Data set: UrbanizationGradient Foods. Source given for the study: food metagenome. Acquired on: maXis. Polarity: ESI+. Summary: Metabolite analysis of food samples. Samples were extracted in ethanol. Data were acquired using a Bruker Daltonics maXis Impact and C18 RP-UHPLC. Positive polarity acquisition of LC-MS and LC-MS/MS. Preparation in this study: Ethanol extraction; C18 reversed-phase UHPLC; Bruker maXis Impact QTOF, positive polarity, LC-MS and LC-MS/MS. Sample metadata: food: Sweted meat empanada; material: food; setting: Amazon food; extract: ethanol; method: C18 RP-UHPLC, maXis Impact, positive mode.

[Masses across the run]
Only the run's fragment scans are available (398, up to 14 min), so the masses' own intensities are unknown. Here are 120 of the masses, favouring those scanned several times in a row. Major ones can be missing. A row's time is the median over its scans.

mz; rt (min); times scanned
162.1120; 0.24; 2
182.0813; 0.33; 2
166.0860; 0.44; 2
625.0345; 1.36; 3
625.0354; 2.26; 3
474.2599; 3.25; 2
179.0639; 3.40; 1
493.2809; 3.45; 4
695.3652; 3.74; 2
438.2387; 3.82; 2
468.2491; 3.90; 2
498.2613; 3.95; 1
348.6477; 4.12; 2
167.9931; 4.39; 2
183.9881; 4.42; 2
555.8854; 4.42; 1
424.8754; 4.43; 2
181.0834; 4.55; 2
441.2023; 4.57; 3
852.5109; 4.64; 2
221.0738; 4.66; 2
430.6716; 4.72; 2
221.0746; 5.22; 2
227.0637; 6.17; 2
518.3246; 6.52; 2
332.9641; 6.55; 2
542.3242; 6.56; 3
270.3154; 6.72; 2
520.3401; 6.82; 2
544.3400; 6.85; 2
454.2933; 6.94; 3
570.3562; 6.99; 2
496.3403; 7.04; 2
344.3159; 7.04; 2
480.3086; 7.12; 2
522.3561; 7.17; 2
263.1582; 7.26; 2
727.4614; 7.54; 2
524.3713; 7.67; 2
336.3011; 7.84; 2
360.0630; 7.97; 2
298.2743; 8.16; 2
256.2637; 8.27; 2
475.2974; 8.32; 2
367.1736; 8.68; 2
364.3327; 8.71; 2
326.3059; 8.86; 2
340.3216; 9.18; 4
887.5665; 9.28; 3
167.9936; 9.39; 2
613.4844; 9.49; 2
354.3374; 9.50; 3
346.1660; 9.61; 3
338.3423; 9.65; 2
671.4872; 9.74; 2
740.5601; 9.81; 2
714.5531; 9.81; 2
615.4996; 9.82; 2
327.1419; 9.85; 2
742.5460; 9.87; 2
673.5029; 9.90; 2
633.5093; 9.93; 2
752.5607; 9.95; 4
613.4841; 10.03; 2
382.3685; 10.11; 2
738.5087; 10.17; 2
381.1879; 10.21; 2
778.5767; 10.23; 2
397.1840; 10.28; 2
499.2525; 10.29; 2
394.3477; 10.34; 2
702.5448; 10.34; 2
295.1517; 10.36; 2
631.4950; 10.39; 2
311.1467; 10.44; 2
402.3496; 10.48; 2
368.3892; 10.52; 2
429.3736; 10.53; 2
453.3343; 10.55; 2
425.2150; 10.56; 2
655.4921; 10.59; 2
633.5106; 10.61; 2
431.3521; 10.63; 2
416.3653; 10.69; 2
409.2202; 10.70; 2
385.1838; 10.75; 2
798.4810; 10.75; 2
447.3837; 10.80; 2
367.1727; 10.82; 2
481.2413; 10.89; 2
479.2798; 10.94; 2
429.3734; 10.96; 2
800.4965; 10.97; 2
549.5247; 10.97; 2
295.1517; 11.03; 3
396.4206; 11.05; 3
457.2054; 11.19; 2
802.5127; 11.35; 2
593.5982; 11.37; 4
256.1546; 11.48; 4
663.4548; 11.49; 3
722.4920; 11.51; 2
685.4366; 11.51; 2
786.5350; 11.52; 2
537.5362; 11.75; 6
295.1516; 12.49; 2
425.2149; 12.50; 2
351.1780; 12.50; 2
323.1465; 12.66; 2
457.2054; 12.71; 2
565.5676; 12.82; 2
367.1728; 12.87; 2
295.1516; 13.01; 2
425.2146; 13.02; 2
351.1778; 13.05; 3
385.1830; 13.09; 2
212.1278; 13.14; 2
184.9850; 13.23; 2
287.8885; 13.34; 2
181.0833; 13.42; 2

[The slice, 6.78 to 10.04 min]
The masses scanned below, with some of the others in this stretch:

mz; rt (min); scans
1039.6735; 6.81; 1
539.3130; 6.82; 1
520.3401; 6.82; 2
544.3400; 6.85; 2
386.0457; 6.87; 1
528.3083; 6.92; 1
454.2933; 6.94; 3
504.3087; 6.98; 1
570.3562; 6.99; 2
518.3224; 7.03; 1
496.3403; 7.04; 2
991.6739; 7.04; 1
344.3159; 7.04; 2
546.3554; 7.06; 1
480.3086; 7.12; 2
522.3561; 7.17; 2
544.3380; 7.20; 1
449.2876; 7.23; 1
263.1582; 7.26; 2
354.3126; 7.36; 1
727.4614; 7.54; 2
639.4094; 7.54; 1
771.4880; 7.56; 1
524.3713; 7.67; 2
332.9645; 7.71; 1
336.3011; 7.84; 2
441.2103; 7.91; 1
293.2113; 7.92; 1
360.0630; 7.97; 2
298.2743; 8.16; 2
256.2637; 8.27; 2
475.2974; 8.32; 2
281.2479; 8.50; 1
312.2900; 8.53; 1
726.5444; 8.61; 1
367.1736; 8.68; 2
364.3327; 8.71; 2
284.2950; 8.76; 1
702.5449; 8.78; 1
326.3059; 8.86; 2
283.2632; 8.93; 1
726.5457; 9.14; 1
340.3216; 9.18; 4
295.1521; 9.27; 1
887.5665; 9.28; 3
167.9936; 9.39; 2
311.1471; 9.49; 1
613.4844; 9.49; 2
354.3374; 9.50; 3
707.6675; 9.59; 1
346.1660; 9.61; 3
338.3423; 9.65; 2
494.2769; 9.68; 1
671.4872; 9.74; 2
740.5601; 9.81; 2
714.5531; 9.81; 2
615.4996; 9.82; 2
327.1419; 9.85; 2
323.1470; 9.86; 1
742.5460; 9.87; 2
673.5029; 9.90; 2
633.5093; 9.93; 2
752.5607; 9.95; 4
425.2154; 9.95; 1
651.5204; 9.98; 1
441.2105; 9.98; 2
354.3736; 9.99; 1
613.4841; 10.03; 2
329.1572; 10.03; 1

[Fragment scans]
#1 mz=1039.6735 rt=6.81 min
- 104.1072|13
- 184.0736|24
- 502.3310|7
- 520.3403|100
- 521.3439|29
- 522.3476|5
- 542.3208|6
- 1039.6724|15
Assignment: Tentative composition C52H101N2O14P2+. Much of the strong signal is not assigned to this ion.

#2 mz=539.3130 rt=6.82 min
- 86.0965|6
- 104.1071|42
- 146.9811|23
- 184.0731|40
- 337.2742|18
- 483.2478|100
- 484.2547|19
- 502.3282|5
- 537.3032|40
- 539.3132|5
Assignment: Neutral losses: C4H8 to 483.2478. Low-mass fragments fit 104.1071 C5H14NO+, 86.0965 C5H12N+.

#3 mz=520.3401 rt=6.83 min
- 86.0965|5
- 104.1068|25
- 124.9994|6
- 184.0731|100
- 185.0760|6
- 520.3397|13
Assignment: Level 3: LPC 18:2 | C26H50NO7P | [M+H]+.
Peak formulas, by exact mass: 86.0965 C5H12N+ | 104.1068 C5H14NO+ | 124.9994 C2H6O4P+ | 184.0731 C5H15NO4P+ | 520.3397 C26H51NO7P+ precursor

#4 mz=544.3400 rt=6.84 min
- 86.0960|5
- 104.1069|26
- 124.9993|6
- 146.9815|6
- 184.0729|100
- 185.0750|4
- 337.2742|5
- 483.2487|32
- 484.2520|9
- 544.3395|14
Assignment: Probably LPC 20:4, C28H50NO7P, as [M+H]+. (p = 0.73).
Peak formulas, by exact mass: 86.0960 C5H12N+ | 104.1069 C5H14NO+ | 124.9993 C2H6O4P+ | 184.0729 C5H15NO4P+ | 337.2742 C21H37O3+ | 544.3395 C28H51NO7P+ precursor

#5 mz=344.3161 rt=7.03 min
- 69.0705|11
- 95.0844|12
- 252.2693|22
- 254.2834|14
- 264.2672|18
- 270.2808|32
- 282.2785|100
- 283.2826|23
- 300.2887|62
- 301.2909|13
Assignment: Likely formula C20H41NO3 ([M+H]+, ion C20H42NO3+). (p = 0.76).
Peak formulas, by exact mass: 69.0705 C5H9+ | 95.0844 C7H11+ | 252.2693 C17H34N+ (C3H8O3 lost) | 254.2834 C17H36N+ (C3H6O3 lost) | 264.2672 C18H34N+ | 282.2785 C18H36NO+ (C2H6O2 lost) | 300.2887 C18H38NO2+ (C2H4O lost)

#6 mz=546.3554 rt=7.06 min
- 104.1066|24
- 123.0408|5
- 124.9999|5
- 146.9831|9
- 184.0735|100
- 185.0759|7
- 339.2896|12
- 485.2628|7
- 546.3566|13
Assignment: Probably LPC 20:3, C28H52NO7P, as [M+H]+. (p = 0.70).
Peak formulas, by exact mass: 104.1066 C5H14NO+ | 124.9999 C2H6O4P+ | 146.9831 C4H4O4P+ | 184.0735 C5H15NO4P+ | 339.2896 C21H39O3+ | 546.3566 C28H53NO7P+ precursor

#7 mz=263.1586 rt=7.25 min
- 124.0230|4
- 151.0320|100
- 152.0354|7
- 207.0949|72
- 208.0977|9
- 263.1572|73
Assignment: Tentatively N,N-dibutyl-1,3-benzothiazol-2-amine, CCCCN(CCCC)c1nc2ccccc2s1 (C15H22N2S, [M+H]+). (p = 0.52). Class: Benzothiazoles.
Peak formulas, by exact mass: 151.0320 C7H7N2S+ (C8H16 lost) | 207.0949 C11H15N2S+ (C4H8 lost) | 263.1572 C15H23N2S+ precursor
Candidates for C15H22N2S [M+H]+, with the chance of each: N,N-dibutyl-1,3-benzothiazol-2-amine, CCCCN(CCCC)c1nc2ccccc2s1: 0.52 | N,N-bis(2-methylpropyl)-1,3-benzothiazol-2-amine, CC(C)CN(CC(C)C)c1nc2ccccc2s1: 0.04 | other: 0.44

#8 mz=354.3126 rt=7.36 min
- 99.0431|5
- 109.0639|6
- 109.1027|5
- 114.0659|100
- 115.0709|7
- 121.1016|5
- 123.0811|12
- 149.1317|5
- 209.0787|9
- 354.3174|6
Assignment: Low-mass fragments fit 121.1016 C9H13+, 114.0659 C4H8N3O+. Ranked ion formulas (unconfirmed): C20H40N3O2+, score 0.14.

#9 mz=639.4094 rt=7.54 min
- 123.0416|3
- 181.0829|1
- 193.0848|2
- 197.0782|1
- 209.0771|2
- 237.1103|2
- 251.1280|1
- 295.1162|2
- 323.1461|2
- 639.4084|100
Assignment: Tentatively Nonoxynol-9, CCCCCCCCCc1ccc(OCCOCCOCCOCCOCCOCCOCCOCCOCCO)cc1 or a related isomer (C33H60O10, [M+Na]+). This ion alone may not settle the call. (p = 0.65).
Peak formulas, by exact mass: 181.0829 C8H14NaO3+ | 193.0848 C11H13O3+ | 197.0782 C8H14NaO4+ | 237.1103 C11H18NaO4+ | 251.1280 C14H19O4+ | 323.1461 C15H24NaO6+ | 639.4084 C33H60NaO10+ precursor

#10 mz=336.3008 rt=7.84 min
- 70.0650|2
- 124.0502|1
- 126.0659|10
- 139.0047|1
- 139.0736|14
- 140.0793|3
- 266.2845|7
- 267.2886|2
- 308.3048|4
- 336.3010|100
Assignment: Likely formula C20H37N3O ([M+H]+, ion C20H38N3O+). (p = 0.72).
Peak formulas, by exact mass: 70.0650 C4H8N+ | 124.0502 C5H6N3O+ | 126.0659 C5H8N3O+ | 139.0736 C6H9N3O+• | 266.2845 C18H36N+ (C2H2N2O lost) | 308.3048 C19H38N3+ (CO lost) | 336.3010 C20H38N3O+ precursor

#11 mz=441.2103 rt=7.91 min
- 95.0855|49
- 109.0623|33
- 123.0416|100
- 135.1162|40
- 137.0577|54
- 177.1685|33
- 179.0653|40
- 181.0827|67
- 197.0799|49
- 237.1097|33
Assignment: Low-mass fragments fit 135.1162 C10H15+, 95.0855 C7H11+.

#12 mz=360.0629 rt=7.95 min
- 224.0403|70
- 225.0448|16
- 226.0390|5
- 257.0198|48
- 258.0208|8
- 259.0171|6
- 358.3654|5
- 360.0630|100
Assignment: Tentative composition C20H14N3S2+. (p = 0.58).
Peak formulas, by exact mass: 224.0403 C13H8N2S+• | 257.0198 C13H9N2S2+ (C7H5N lost) | 360.0630 C20H14N3S2+ precursor

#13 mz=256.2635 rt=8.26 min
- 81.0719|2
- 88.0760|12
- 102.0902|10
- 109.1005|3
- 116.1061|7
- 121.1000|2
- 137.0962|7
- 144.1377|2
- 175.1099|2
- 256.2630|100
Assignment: Likely formula C16H33NO ([M+H]+, ion C16H34NO+). (p = 0.83).
Peak formulas, by exact mass: 88.0760 C4H10NO+ (C12H24 lost) | 102.0902 C5H12NO+ (C11H22 lost) | 109.1005 C8H13+ | 116.1061 C6H14NO+ (C10H20 lost) | 121.1000 C9H13+ | 144.1377 C8H18NO+ (C8H16 lost) | 256.2630 C16H34NO+ precursor

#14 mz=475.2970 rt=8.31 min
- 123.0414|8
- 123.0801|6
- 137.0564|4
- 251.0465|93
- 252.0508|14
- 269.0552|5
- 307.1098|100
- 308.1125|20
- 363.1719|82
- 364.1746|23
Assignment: Likely formula C28H43O4P ([M+H]+, ion C28H44O4P+). (p = 0.88). Class: Organic phosphoric acids and derivatives.
Peak formulas, by exact mass: 251.0465 C12H12O4P+ | 307.1098 C16H20O4P+ (C12H24 lost) | 363.1719 C20H28O4P+ (C8H16 lost)

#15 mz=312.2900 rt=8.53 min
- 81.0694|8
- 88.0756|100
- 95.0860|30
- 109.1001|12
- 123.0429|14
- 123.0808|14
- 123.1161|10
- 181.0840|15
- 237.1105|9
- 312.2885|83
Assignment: Composition C19H38NO2+; not identified further. A better scan would help confirm this. (p = 0.97).
Peak formulas, by exact mass: 81.0694 C6H9+ | 88.0756 C4H10NO+ | 95.0860 C7H11+ | 109.1001 C8H13+ | 123.1161 C9H15+ (C10H23NO2 lost) | 312.2885 C19H38NO2+ precursor

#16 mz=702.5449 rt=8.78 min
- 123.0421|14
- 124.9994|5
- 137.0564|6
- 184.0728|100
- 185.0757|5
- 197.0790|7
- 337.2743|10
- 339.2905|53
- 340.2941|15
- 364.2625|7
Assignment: Tentative composition C39H77NO7P+. (p = 0.76).
Peak formulas, by exact mass: 124.9994 C2H6O4P+ | 184.0728 C5H15NO4P+ | 337.2743 C21H37O3+ | 339.2905 C21H39O3+

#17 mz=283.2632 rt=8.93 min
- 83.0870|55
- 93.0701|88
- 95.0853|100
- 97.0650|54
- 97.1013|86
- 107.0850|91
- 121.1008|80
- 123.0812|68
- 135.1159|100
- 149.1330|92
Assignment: Likely formula C18H34O2 ([M+H]+, ion C18H35O2+). (p = 0.82).
Peak formulas, by exact mass: 93.0701 C7H9+ | 95.0853 C7H11+ (C11H24O2 lost) | 97.0650 C6H9O+ (C12H26O lost) | 97.1013 C7H13+ (C11H22O2 lost) | 107.0850 C8H11+ | 121.1008 C9H13+ | 135.1159 C10H15+ | 149.1330 C11H17+

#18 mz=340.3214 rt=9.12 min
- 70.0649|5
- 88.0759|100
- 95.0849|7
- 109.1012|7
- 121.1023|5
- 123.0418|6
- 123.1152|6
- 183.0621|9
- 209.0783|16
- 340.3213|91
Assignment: Composition C21H42NO2+; not identified further. A better scan would help confirm this. (p = 0.93).
Peak formulas, by exact mass: 70.0649 C4H8N+ | 88.0759 C4H10NO+ | 95.0849 C7H11+ | 109.1012 C8H13+ | 340.3213 C21H42NO2+ precursor

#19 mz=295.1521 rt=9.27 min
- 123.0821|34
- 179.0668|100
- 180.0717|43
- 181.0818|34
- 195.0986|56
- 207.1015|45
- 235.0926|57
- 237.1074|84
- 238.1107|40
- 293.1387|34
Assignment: No annotation.

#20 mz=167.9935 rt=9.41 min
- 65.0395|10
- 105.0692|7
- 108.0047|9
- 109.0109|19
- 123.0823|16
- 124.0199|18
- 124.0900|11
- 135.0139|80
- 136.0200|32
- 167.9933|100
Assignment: Likely formula C7H5NS2 ([M+H]+, ion C7H6NS2+). This spectrum alone may not be enough to confirm it. (p = 0.70).
Peak formulas, by exact mass: 109.0109 C6H5S+ (CHNS lost) | 135.0139 C7H5NS+• | 167.9933 C7H6NS2+ precursor
Candidates for C7H5NS2 [M+H]+, with the chance of each: 2-Mercaptobenzothiazole, Sc1nc2ccccc2s1: 0.35 | other: 0.65

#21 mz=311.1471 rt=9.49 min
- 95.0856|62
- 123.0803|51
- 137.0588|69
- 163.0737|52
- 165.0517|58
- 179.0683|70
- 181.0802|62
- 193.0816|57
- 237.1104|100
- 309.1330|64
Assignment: Tentative composition C14H24NaO6+. (p = 0.55).
Peak formulas, by exact mass: 95.0856 C7H11+ | 137.0588 C8H9O2+ | 163.0737 C8H12NaO2+ (C6H12O4 lost) | 165.0517 C7H10NaO3+ (C7H14O3 lost) | 179.0683 C8H12NaO3+ (C6H12O3 lost)

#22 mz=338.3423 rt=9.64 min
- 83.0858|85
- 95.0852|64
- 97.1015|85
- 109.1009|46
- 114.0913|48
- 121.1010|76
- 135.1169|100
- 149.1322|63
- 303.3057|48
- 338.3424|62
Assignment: Likely formula C22H43NO ([M+H]+, ion C22H44NO+). (p = 0.96). Class: Fatty Acyls.
Peak formulas, by exact mass: 83.0858 C6H11+ | 95.0852 C7H11+ | 97.1015 C7H13+ | 109.1009 C8H13+ | 114.0913 C6H12NO+ | 121.1010 C9H13+ | 135.1169 C10H15+ | 149.1322 C11H17+ | 303.3057 C22H39+ (H2O + NH3 lost) | 338.3424 C22H44NO+ precursor

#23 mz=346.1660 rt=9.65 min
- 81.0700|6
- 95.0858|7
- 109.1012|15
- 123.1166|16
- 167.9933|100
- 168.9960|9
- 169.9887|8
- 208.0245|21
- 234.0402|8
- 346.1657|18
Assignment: Tentative composition C19H24NO5+. This spectrum alone may not be enough to confirm it. (p = 0.77).
Peak formulas, by exact mass: 81.0700 C6H9+ | 95.0858 C7H11+ | 109.1012 C8H13+ | 123.1166 C9H15+ | 208.0245 C9H6NO5+ (C10H18 lost) | 234.0402 C11H8NO5+ (C8H16 lost) | 346.1657 C19H24NO5+ precursor

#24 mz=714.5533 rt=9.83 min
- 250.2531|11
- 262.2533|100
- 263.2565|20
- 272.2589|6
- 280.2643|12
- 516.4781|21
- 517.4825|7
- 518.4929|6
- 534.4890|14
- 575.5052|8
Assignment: A weak lead: HexCer 34:2;O3, C40H75NO9, [M+H]+. (p = 0.53).
Peak formulas, by exact mass: 250.2531 C17H32N+ | 262.2533 C18H32N+ | 272.2589 C16H34NO2+ | 280.2643 C18H34NO+ | 516.4781 C34H62NO2+ (C6H14O7 lost) | 518.4929 C34H64NO2+ (C6H12O7 lost) | 534.4890 C34H64NO3+ (C6H12O6 lost) | 575.5052 C37H67O4+ (C3H9NO5 lost)

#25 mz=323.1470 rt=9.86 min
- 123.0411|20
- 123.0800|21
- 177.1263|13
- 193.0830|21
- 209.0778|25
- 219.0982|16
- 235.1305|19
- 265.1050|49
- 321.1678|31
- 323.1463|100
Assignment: Tentative composition C15H24NaO6+. (p = 0.59).
Peak formulas, by exact mass: 177.1263 C12H17O+ (C3H7NaO5 lost) | 193.0830 C9H14NaO3+ (C6H10O3 lost) | 219.0982 C11H16NaO3+ (C4H8O3 lost) | 235.1305 C12H20NaO3+ (C3H4O3 lost) | 265.1050 C12H18NaO5+ (C3H6O lost) | 323.1463 C15H24NaO6+ precursor

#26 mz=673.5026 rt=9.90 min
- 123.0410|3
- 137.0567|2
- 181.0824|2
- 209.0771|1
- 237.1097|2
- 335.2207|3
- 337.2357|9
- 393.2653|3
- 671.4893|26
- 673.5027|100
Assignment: Tentative composition C39H70NaO7+.

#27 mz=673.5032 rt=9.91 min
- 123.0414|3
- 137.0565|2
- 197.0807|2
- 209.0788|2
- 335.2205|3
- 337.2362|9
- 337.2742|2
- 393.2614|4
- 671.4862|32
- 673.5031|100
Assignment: Tentative composition C39H70NaO7+.

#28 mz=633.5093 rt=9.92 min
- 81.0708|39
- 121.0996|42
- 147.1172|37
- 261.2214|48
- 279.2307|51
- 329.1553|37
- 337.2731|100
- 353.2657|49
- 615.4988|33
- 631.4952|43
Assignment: Tentative composition C39H69O6+.
Peak formulas, by exact mass: 147.1172 C11H15+ | 261.2214 C18H29O+ | 279.2307 C18H31O2+ | 337.2731 C21H37O3+ | 615.4988 C39H67O5+ (H2O lost)

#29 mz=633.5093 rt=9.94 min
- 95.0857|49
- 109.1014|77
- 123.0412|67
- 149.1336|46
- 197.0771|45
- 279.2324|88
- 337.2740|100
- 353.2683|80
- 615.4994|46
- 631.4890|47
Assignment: Tentative composition C39H69O6+.
Peak formulas, by exact mass: 95.0857 C7H11+ | 109.1014 C8H13+ | 279.2324 C18H31O2+ | 337.2740 C21H37O3+ | 353.2683 C21H37O4+ | 615.4994 C39H67O5+ (H2O lost)

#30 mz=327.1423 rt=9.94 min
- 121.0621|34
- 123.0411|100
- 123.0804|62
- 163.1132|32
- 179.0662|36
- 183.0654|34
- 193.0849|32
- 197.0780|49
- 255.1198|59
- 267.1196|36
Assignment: Tentative composition C14H24NaO7+. This spectrum alone may not be enough to confirm it. (p = 0.69).
Peak formulas, by exact mass: 121.0621 C6H10NaO+ | 183.0654 C9H11O4+ | 193.0849 C11H13O3+ | 197.0780 C8H14NaO4+ (C6H10O3 lost) | 255.1198 C11H20NaO5+ (C3H4O2 lost) | 267.1196 C12H20NaO5+ (C2H4O2 lost)

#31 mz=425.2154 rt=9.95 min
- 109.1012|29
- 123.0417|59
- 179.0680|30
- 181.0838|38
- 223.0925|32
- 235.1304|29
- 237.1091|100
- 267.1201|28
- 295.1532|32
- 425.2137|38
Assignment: Likely formula C20H34O8 ([M+Na]+, ion C20H34NaO8+). (p = 0.85).
Peak formulas, by exact mass: 109.1012 C8H13+ | 179.0680 C8H12NaO3+ | 181.0838 C8H14NaO3+ | 223.0925 C10H16NaO4+ | 235.1304 C12H20NaO3+ (C8H14O5 lost) | 237.1091 C11H18NaO4+ (C9H16O4 lost) | 267.1201 C12H20NaO5+ (C8H14O3 lost) | 295.1532 C16H23O5+ | 425.2137 C20H34NaO8+ precursor

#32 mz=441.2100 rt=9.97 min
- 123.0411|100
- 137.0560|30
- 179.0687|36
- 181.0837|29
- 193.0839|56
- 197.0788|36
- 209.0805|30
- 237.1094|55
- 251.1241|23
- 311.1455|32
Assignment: Likely formula C20H34O9 ([M+Na]+, ion C20H34NaO9+). (p = 0.82).
Peak formulas, by exact mass: 181.0837 C8H14NaO3+ | 193.0839 C9H14NaO3+ | 197.0788 C8H14NaO4+ | 237.1094 C11H18NaO4+ | 251.1241 C12H20NaO4+ (C8H14O5 lost) | 311.1455 C14H24NaO6+ (C6H10O3 lost)

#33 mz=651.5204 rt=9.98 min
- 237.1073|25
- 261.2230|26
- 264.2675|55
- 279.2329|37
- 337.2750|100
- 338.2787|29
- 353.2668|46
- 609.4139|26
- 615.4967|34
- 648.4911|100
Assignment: Tentative composition C39H71O7+. This ion alone may not settle the call.

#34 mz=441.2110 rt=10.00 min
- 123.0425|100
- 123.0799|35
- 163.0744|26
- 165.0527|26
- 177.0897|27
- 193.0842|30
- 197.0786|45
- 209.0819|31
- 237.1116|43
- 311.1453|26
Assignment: Likely formula C20H34O9 ([M+Na]+, ion C20H34NaO9+). A better scan would help confirm this. (p = 0.81).
Peak formulas, by exact mass: 163.0744 C10H11O2+ | 165.0527 C7H10NaO3+ | 177.0897 C11H13O2+ | 193.0842 C9H14NaO3+ | 197.0786 C8H14NaO4+ | 237.1116 C13H17O4+ | 311.1453 C14H24NaO6+ (C6H10O3 lost)

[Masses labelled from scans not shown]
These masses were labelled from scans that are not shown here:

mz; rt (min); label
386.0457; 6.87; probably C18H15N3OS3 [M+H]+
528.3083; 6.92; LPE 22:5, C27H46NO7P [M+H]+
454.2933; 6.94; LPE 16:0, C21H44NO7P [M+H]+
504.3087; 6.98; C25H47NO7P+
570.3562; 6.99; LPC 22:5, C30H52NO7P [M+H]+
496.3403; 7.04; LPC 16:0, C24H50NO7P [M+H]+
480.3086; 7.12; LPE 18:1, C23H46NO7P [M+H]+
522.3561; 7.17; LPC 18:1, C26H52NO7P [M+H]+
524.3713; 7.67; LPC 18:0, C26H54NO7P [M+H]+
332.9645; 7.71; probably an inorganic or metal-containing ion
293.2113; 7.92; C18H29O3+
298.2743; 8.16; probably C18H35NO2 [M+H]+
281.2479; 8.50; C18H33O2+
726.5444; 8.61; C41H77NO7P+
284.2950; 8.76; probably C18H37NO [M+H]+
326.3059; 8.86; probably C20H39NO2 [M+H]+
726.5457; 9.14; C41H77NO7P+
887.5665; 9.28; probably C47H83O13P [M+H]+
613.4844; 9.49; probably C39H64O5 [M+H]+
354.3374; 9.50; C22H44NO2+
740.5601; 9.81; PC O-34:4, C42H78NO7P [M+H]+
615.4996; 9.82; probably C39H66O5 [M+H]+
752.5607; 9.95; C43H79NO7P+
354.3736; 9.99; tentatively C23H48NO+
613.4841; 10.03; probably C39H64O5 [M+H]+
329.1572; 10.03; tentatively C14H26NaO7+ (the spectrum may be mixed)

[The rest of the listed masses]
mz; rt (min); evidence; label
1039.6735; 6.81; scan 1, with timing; probably [2M+H]+ of the molecule that gives 520.3401 (LPC 18:2)
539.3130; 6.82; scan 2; no label
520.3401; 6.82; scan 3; LPC 18:2, C26H50NO7P [M+H]+
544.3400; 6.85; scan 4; likely LPC 20:4, C28H50NO7P [M+H]+
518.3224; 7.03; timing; probably [M+Na]+ of the molecule that gives 496.3403 (LPC 16:0)
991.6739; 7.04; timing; probably [2M+H]+ of the molecule that gives 496.3403 (LPC 16:0)
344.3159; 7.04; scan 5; probably C20H41NO3 [M+H]+
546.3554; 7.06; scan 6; likely LPC 20:3, C28H52NO7P [M+H]+
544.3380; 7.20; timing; probably [M+Na]+ of the molecule that gives 522.3561 (LPC 18:1)
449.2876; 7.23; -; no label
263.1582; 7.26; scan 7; tentatively N,N-dibutyl-1,3-benzothiazol-2-amine, C15H22N2S [M+H]+, usually a lab contaminant
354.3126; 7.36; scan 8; no label
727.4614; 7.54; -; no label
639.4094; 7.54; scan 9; tentatively Nonoxynol-9 or an isomer, C33H60O10 [M+Na]+, usually a lab contaminant
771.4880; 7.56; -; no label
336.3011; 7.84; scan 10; probably C20H37N3O [M+H]+
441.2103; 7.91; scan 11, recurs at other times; no label (perhaps background, or a peak's tail)
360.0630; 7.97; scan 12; tentatively C20H14N3S2+
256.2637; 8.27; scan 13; probably C16H33NO [M+H]+
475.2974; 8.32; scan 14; probably C28H43O4P [M+H]+
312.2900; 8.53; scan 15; probably C19H38NO2+
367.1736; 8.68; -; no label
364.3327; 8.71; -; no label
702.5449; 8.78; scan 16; tentatively C39H77NO7P+
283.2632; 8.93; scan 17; probably C18H34O2 [M+H]+
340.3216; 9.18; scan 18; probably C21H42NO2+
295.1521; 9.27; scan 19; no label
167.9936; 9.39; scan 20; probably C7H5NS2 [M+H]+
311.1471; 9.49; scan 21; tentatively C14H24NaO6+
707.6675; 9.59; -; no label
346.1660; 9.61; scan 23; tentatively C19H24NO5+
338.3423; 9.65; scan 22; probably C22H43NO [M+H]+
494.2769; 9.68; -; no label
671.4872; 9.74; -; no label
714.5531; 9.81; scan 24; tentatively HexCer 34:2;O3, C40H75NO9 [M+H]+
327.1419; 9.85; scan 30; tentatively C14H24NaO7+
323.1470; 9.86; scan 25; tentatively C15H24NaO6+
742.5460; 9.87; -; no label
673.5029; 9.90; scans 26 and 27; tentatively C39H70NaO7+
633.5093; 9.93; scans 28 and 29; tentatively C39H69O6+
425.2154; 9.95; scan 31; probably C20H34O8 [M+Na]+
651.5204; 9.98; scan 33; tentatively C39H71O7+
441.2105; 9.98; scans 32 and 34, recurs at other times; probably C20H34O9 [M+Na]+ (perhaps background, or a peak's tail)

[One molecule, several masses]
- At 6.82 min, 2 masses probably come from one molecule, LPC 18:2 (C26H50NO7P): 520.3401 [M+H]+ and 1039.6735 [2M+H]+.
- At 7.04 min, 3 masses probably come from one molecule, LPC 16:0 (C24H50NO7P): 496.3403 [M+H]+, 518.3224 [M+Na]+ and 991.6739 [2M+H]+.
- At 7.17 min, 2 masses probably come from one molecule, LPC 18:1 (C26H52NO7P): 522.3561 [M+H]+ and 544.3380 [M+Na]+.